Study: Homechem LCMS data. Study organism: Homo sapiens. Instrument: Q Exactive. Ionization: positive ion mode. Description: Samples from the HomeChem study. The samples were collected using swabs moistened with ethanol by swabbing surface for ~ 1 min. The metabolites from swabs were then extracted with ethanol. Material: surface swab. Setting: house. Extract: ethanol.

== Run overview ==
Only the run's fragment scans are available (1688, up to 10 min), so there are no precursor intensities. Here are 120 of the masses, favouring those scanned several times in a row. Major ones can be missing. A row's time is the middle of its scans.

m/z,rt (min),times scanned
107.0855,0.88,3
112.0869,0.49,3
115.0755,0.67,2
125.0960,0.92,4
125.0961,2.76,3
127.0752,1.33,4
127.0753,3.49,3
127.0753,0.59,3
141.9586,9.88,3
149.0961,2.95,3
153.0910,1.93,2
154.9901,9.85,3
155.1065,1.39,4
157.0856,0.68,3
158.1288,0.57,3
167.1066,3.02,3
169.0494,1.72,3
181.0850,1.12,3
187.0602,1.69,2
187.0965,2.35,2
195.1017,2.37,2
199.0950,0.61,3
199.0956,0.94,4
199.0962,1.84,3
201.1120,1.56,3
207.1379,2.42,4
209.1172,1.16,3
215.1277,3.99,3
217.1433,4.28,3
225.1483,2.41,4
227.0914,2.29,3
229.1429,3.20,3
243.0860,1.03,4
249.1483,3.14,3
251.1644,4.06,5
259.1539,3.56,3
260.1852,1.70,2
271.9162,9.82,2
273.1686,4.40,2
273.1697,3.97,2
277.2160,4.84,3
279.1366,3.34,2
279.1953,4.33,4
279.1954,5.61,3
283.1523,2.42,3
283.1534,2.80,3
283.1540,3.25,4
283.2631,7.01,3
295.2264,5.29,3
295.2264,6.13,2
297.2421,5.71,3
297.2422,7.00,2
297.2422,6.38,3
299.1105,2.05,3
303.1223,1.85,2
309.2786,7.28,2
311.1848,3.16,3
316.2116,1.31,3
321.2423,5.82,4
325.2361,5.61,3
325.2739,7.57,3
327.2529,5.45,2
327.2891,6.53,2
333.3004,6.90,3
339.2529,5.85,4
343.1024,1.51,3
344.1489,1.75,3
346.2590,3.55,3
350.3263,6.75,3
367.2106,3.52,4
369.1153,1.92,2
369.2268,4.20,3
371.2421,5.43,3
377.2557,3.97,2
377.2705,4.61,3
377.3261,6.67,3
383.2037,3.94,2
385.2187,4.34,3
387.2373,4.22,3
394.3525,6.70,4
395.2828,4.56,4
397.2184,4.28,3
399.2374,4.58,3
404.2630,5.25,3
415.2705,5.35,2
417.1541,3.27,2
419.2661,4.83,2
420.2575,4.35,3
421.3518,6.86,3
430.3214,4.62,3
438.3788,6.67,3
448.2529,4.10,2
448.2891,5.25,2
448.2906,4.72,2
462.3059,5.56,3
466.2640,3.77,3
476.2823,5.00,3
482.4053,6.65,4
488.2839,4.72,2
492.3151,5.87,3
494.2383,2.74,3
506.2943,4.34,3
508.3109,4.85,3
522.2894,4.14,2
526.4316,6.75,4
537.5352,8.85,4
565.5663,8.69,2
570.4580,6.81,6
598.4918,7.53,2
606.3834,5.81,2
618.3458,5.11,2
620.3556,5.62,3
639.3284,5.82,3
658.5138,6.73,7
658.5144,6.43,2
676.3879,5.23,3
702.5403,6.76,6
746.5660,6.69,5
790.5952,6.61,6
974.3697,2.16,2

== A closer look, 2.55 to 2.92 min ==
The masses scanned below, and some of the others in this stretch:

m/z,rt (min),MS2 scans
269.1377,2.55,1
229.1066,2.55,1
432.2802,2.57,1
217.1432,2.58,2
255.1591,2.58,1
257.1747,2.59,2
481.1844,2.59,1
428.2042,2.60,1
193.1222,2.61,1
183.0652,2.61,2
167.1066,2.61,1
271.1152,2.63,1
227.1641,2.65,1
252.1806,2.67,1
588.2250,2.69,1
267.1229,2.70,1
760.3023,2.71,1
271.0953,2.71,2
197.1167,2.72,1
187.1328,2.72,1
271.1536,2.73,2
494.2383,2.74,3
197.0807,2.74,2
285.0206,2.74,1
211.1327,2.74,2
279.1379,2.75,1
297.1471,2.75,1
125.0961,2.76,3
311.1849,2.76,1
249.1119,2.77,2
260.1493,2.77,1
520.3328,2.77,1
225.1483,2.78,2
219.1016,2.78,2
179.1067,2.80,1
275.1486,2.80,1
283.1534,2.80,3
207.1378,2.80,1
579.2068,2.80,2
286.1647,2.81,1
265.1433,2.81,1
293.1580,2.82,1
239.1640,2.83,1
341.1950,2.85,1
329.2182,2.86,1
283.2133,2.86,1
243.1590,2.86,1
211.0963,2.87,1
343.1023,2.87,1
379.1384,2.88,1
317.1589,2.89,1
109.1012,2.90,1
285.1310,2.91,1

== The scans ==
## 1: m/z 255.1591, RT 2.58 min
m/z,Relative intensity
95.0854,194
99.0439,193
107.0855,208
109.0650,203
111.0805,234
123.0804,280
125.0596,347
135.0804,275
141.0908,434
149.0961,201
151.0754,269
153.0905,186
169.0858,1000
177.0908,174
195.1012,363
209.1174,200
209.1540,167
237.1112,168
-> Assigned ions: 195.1012 C11H15O3+, 169.0858 C9H13O3+, 141.0908 C8H13O2+, 125.0596 C7H9O2+. Ion formula C14H23O4+; adduct and structure open.

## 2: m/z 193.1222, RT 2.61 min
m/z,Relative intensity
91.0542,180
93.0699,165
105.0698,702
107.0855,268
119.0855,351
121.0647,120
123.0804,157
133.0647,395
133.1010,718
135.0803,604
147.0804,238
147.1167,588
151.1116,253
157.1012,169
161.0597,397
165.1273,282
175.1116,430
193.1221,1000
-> Fragment formulas: 133.1010 C10H13+, 105.0698 C8H9+. Ion formula C12H17O2+; adduct and structure open.

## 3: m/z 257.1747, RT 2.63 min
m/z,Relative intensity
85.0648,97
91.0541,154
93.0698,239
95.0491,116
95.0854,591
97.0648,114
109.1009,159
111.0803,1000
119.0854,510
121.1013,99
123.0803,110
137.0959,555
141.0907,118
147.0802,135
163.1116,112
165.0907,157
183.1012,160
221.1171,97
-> Assigned ions: 137.0959 C9H13O+, 111.0803 C7H11O+, 95.0854 C7H11+. Ion formula C14H25O4+; adduct and structure open.

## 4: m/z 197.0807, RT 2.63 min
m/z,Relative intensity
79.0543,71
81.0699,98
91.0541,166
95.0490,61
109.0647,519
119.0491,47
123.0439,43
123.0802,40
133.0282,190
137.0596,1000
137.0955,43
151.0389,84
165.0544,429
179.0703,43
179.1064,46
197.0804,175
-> Assigned product ions: 165.0544 C9H9O3+, 137.0596 C8H9O2+, 133.0282 C8H5O2+, 109.0647 C7H9O+. Level 3: related to the [M+H]+ ion of 1-(2-hydroxy-4,6-dimethoxyphenyl)-2-methoxyethan-1-one, COCC(=O)c1c(O)cc(OC)cc1OC, with -CH2O (-30.0106 Da). (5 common, 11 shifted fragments) Ion C10H13O4+, neutral C10H12O4. Treat the relationship as a lead only.

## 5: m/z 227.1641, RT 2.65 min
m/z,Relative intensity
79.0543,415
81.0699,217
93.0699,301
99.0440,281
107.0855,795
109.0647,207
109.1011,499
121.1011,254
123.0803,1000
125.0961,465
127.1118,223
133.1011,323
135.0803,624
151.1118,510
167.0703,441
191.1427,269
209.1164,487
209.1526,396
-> Assigned product ions: 209.1526 C13H21O2+, 151.1118 C10H15O+, 133.1011 C10H13+, 109.1011 C8H13+, 107.0855 C8H11+, 79.0543 C6H7+. Likely formula C13H22O3 ([M+H]+, ion C13H23O3+).

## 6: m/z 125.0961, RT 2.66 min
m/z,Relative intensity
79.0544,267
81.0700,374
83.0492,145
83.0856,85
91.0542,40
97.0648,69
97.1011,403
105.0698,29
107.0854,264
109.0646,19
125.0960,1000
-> Fragments: 97.1011 C7H13+, 81.0700 C6H9+. Ion formula C8H13O+; adduct and structure open. Possibly formed in the source.

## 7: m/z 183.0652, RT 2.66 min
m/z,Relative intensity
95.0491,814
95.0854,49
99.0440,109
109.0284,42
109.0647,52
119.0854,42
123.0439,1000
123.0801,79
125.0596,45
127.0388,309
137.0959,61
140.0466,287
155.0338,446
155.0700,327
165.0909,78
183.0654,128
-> Fragments: 155.0700 C8H11O3+, 155.0338 C7H7O4+, 123.0439 C7H7O2+, 95.0491 C6H7O+. Likely formula C9H10O4 ([M+H]+, ion C9H11O4+).
Chance of each structure for C9H10O4 [M+H]+: Syringaldehyde, COc1cc(C=O)cc(OC)c1O (0.23); 3-ethyl-2-hydroxy-5-methoxycyclohexa-2,5-diene-1,4-dione, CCC1=C(O)C(=O)C=C(OC)C1=O (0.13); 2-ethoxy-5-methoxycyclohexa-2,5-diene-1,4-dione, CCOC1=CC(=O)C(OC)=CC1=O (0.12); 2-ethoxy-6-methoxycyclohexa-2,5-diene-1,4-dione, CCOC1=CC(=O)C=C(OC)C1=O (0.04); 4-methoxy-5-(oxolan-2-ylidene)furan-2-one, COC1=CC(=O)OC1=C1CCCO1 (0.04); none of these (0.44)

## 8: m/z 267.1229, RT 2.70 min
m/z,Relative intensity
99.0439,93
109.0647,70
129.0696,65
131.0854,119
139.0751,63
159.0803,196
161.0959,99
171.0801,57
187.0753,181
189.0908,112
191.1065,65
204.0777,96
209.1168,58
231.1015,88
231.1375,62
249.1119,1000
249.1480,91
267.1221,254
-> Fragments: 249.1119 C14H17O4+, 189.0908 C12H13O2+, 187.0753 C12H11O2+, 161.0959 C11H13O+, 159.0803 C11H11O+, 131.0854 C10H11+. Likely formula C14H18O5 ([M+H]+, ion C14H19O5+).

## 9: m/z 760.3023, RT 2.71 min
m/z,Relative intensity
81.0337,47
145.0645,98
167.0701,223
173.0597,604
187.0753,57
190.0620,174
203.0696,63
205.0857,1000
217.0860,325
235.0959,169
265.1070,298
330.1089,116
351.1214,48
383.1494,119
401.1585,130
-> Assigned product ions: 265.1070 C14H17O5+, 217.0860 C13H13O3+, 205.0857 C12H13O3+, 173.0597 C11H9O2+. Neutral formula C34H46O18 ([M+NH4]+); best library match Eleutheroside E, SMILES COc1cc(C2OCC3C(c4cc(OC)c(OC5OC(CO)C(O)C(O)C5O)c(OC)c4)OCC23)cc(OC)c1OC1OC(CO)C(O)C(O)C1O. Regioisomers cannot be ruled out by MS2. (Lignan glycosides)

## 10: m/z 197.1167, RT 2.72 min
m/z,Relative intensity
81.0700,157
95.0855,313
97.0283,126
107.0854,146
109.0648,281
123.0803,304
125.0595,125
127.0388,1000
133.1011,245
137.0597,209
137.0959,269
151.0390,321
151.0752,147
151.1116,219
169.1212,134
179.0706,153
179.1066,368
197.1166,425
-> Ion formula C11H17O3+; adduct and structure open.

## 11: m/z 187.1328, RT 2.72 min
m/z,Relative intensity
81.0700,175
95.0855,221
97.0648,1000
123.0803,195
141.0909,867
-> Fragment formulas: 141.0909 C8H13O2+, 97.0648 C6H9O+. Ion formula C10H19O3+; adduct and structure open.

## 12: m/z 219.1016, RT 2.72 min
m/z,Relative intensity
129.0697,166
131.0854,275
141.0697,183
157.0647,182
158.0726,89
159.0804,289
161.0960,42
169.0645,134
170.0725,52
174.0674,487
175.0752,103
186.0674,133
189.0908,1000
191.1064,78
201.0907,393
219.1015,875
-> Peaks explained: 201.0907 C13H13O2+, 189.0908 C12H13O2+, 159.0804 C11H11O+, 157.0647 C11H9O+, 141.0697 C11H9+, 131.0854 C10H11+. Ion formula C13H15O3+; adduct and structure open.

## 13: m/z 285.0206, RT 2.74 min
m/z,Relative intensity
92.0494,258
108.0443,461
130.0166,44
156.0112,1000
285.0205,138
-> Fragments: 156.0112 C6H6NO2S+, 108.0443 C6H6NO+, 92.0494 C6H6N+. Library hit: Sulfachloropyridazine; C10H9ClN4O2S; [M+H]+; Nc1ccc(S(=O)(=O)Nc2ccc(Cl)nn2)cc1.

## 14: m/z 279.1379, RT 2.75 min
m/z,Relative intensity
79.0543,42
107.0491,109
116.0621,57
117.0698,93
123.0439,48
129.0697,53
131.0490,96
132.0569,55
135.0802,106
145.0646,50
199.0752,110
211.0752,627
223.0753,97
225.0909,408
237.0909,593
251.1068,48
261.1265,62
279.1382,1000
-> Fragments: 237.0909 C16H13O2+, 211.0752 C14H11O2+. Ion formula C19H19O2+; adduct and structure open.

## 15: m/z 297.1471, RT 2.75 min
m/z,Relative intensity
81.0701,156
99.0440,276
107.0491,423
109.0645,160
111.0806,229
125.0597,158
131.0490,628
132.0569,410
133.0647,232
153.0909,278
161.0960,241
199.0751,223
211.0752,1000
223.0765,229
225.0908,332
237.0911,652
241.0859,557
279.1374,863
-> Assigned product ions: 279.1374 C19H19O2+, 211.0752 C14H11O2+. Likely formula C19H20O3 ([M+H]+, ion C19H21O3+).
Chance of each structure for C19H20O3 [M+H]+: Acerogenin L, O=C1CCCCc2ccc(cc2)Oc2cc(ccc2O)CC1 (0.06); Oc1ccc2cc1Oc1ccc(cc1)CCC(O)CCC=C2 (in silico) (0.04); none of these (0.90)

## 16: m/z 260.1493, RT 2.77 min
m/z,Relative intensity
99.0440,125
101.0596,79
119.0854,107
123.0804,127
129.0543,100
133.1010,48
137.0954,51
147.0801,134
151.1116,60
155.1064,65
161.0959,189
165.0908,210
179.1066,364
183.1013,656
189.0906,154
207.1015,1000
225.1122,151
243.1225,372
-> Fragments: 243.1225 C12H19O5+, 207.1015 C12H15O3+, 183.1013 C10H15O3+, 179.1066 C11H15O2+. Likely formula C12H18O5 ([M+NH4]+, ion C12H22NO5+).
Chance of each structure for C12H18O5 [M+NH4]+: O=C(O)CC1CCC2OC3CC2(CCC3O)O1 (0.09); 8-hydroxy-2,7-dimethyldeca-2,4-dienedioic acid, CC(=CC=CCC(C)C(O)CC(=O)O)C(=O)O (0.04); none of these (0.87)

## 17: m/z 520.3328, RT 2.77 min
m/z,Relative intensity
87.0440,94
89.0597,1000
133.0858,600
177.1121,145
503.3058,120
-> The precursor loses H3N (ammonia) to 503.3058. undecaethylene glycol, C22H46O12, [M+NH4]+, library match (level 2). SMILES OCCOCCOCCOCCOCCOCCOCCOCCOCCOCCOCCO No standard was run, so an isomer is possible.

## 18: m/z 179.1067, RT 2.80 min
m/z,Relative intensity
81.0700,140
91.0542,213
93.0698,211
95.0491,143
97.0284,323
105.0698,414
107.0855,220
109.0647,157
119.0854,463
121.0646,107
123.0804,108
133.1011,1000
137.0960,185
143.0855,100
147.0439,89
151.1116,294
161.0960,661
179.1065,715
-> Fragment formulas: 161.0960 C11H13O+, 133.1011 C10H13+. Ion formula C11H15O2+; adduct and structure open.

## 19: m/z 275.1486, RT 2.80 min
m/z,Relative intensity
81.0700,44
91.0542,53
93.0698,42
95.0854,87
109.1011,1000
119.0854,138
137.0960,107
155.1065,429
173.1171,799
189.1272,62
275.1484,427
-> Fragment formulas: 173.1171 C9H17O3+, 155.1065 C9H15O2+, 137.0960 C9H13O+, 119.0854 C9H11+, 109.1011 C8H13+, 95.0854 C7H11+. Tentative composition C13H23O6+.

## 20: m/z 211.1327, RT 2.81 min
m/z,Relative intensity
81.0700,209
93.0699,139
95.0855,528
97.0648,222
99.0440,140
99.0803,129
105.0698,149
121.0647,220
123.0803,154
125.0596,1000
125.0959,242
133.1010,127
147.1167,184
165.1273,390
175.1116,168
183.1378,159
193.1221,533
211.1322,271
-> Fragment formulas: 193.1221 C12H17O2+, 125.0596 C7H9O2+, 95.0855 C7H11+. Level 3: related to the [M+H-H2O]+ ion of 5-(6-Methyl-6-hydroxyheptyl)furan-2(5H)-one, CC(C)(O)CCCCCC1C=CC(=O)O1, with +O (+15.9949 Da). (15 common, 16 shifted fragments) That gives C12H19O3+. Treat the relationship as a lead only.

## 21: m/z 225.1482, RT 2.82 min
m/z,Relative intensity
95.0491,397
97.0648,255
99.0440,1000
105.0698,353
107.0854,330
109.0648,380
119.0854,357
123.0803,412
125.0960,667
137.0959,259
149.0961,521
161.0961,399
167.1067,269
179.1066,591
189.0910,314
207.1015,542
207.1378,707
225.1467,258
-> Assigned product ions: 207.1378 C13H19O2+, 99.0440 C5H7O2+. Ion formula C13H21O3+; adduct and structure open.

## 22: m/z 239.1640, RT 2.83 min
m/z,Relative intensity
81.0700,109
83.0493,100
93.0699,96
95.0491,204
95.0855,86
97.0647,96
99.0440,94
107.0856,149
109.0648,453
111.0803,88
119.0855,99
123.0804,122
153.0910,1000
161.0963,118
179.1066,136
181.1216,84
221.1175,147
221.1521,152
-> Peaks explained: 179.1066 C11H15O2+, 161.0963 C11H13O+, 153.0910 C9H13O2+, 109.0648 C7H9O+, 107.0856 C8H11+, 95.0491 C6H7O+. Ion formula C14H23O3+; adduct and structure open.

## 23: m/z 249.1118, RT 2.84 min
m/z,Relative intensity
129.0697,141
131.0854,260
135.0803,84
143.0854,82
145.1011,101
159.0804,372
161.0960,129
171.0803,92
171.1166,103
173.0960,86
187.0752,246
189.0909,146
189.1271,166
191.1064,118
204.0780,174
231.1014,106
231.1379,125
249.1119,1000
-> Comes out with scan 8, and the two masses fit one molecule, C14H18O5, as [M+H]+ there and [M+H-H2O]+ here. The ion is then C14H17O4+.

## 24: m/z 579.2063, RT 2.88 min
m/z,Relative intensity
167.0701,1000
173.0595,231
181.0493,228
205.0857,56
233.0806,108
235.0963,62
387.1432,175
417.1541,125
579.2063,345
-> Assigned product ions: 387.1432 C21H23O7+, 181.0493 C9H9O4+, 173.0595 C11H9O2+, 167.0701 C9H11O3+. Ion formula C28H35O13+; adduct and structure open. Likely class: Lignan glycosides.
Chance of each structure for C28H36O14 [M+H-H2O]+: COc1cc(C2OCC3(OC4OC(CO)C(O)C(O)C4O)C(c4cc(OC)c(O)c(OC)c4)OCC23)cc(OC)c1O (0.15); none of these (0.85)

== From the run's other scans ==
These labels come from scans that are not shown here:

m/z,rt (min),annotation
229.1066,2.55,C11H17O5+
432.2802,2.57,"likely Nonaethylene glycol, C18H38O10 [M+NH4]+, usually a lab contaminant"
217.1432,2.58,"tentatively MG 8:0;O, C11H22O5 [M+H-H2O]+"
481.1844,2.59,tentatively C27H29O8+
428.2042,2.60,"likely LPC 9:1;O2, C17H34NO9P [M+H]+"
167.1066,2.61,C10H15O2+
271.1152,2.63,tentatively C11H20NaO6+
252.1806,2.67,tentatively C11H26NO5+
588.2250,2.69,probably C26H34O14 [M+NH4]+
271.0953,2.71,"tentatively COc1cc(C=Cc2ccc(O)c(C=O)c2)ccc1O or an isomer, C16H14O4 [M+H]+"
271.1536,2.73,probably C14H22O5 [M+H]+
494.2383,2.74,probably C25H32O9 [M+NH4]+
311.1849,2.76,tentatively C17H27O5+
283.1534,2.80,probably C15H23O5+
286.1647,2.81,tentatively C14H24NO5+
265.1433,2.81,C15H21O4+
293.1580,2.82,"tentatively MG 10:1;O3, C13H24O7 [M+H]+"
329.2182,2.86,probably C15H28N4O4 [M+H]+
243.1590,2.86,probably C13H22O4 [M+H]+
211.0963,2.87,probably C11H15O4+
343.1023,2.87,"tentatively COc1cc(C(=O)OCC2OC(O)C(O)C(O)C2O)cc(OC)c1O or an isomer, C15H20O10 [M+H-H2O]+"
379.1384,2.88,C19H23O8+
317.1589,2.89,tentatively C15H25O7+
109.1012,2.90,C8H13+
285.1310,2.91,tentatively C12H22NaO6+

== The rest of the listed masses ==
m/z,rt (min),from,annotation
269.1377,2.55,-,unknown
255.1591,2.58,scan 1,C14H23O4+
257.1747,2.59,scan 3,C14H25O4+
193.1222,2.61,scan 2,C12H17O2+
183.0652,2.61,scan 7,probably C9H10O4 [M+H]+
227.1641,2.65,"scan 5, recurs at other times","probably C13H22O3 [M+H]+ (perhaps background, or a peak's tail)"
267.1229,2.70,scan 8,probably C14H18O5 [M+H]+
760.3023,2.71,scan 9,"putatively Eleutheroside E or an isomer, C34H46O18 [M+NH4]+"
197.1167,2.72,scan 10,C11H17O3+
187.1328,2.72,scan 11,C10H19O3+
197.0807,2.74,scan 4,probably C10H12O4 [M+H]+
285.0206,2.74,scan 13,"putatively Sulfachloropyridazine, C10H9ClN4O2S [M+H]+, often an added standard"
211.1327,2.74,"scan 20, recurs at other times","C12H19O3+ (perhaps background, or a peak's tail)"
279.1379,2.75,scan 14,C19H19O2+
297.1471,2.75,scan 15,probably C19H20O3 [M+H]+
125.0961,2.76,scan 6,C8H13O+
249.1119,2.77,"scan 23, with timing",probably [M+H-H2O]+ of the molecule that gives 267.1229 (C14H18O5)
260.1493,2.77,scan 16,probably C12H18O5 [M+NH4]+
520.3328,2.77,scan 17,"putatively undecaethylene glycol, C22H46O12 [M+NH4]+, usually a lab contaminant"
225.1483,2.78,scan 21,C13H21O3+
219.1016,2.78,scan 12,C13H15O3+
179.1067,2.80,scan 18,C11H15O2+
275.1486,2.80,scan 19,tentatively C13H23O6+
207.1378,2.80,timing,probably [M+H-2H2O]+ of the molecule that gives 243.1590 (C13H22O4)
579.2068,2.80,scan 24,C28H35O13+
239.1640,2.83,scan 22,C14H23O3+
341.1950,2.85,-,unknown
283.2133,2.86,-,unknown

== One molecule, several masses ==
- At 2.70 min, 2 masses probably come from one molecule, C14H18O5: 267.1229 [M+H]+ and 249.1119 [M+H-H2O]+.
- At 2.86 min, 2 masses probably come from one molecule, C13H22O4: 243.1590 [M+H]+ and 207.1378 [M+H-2H2O]+.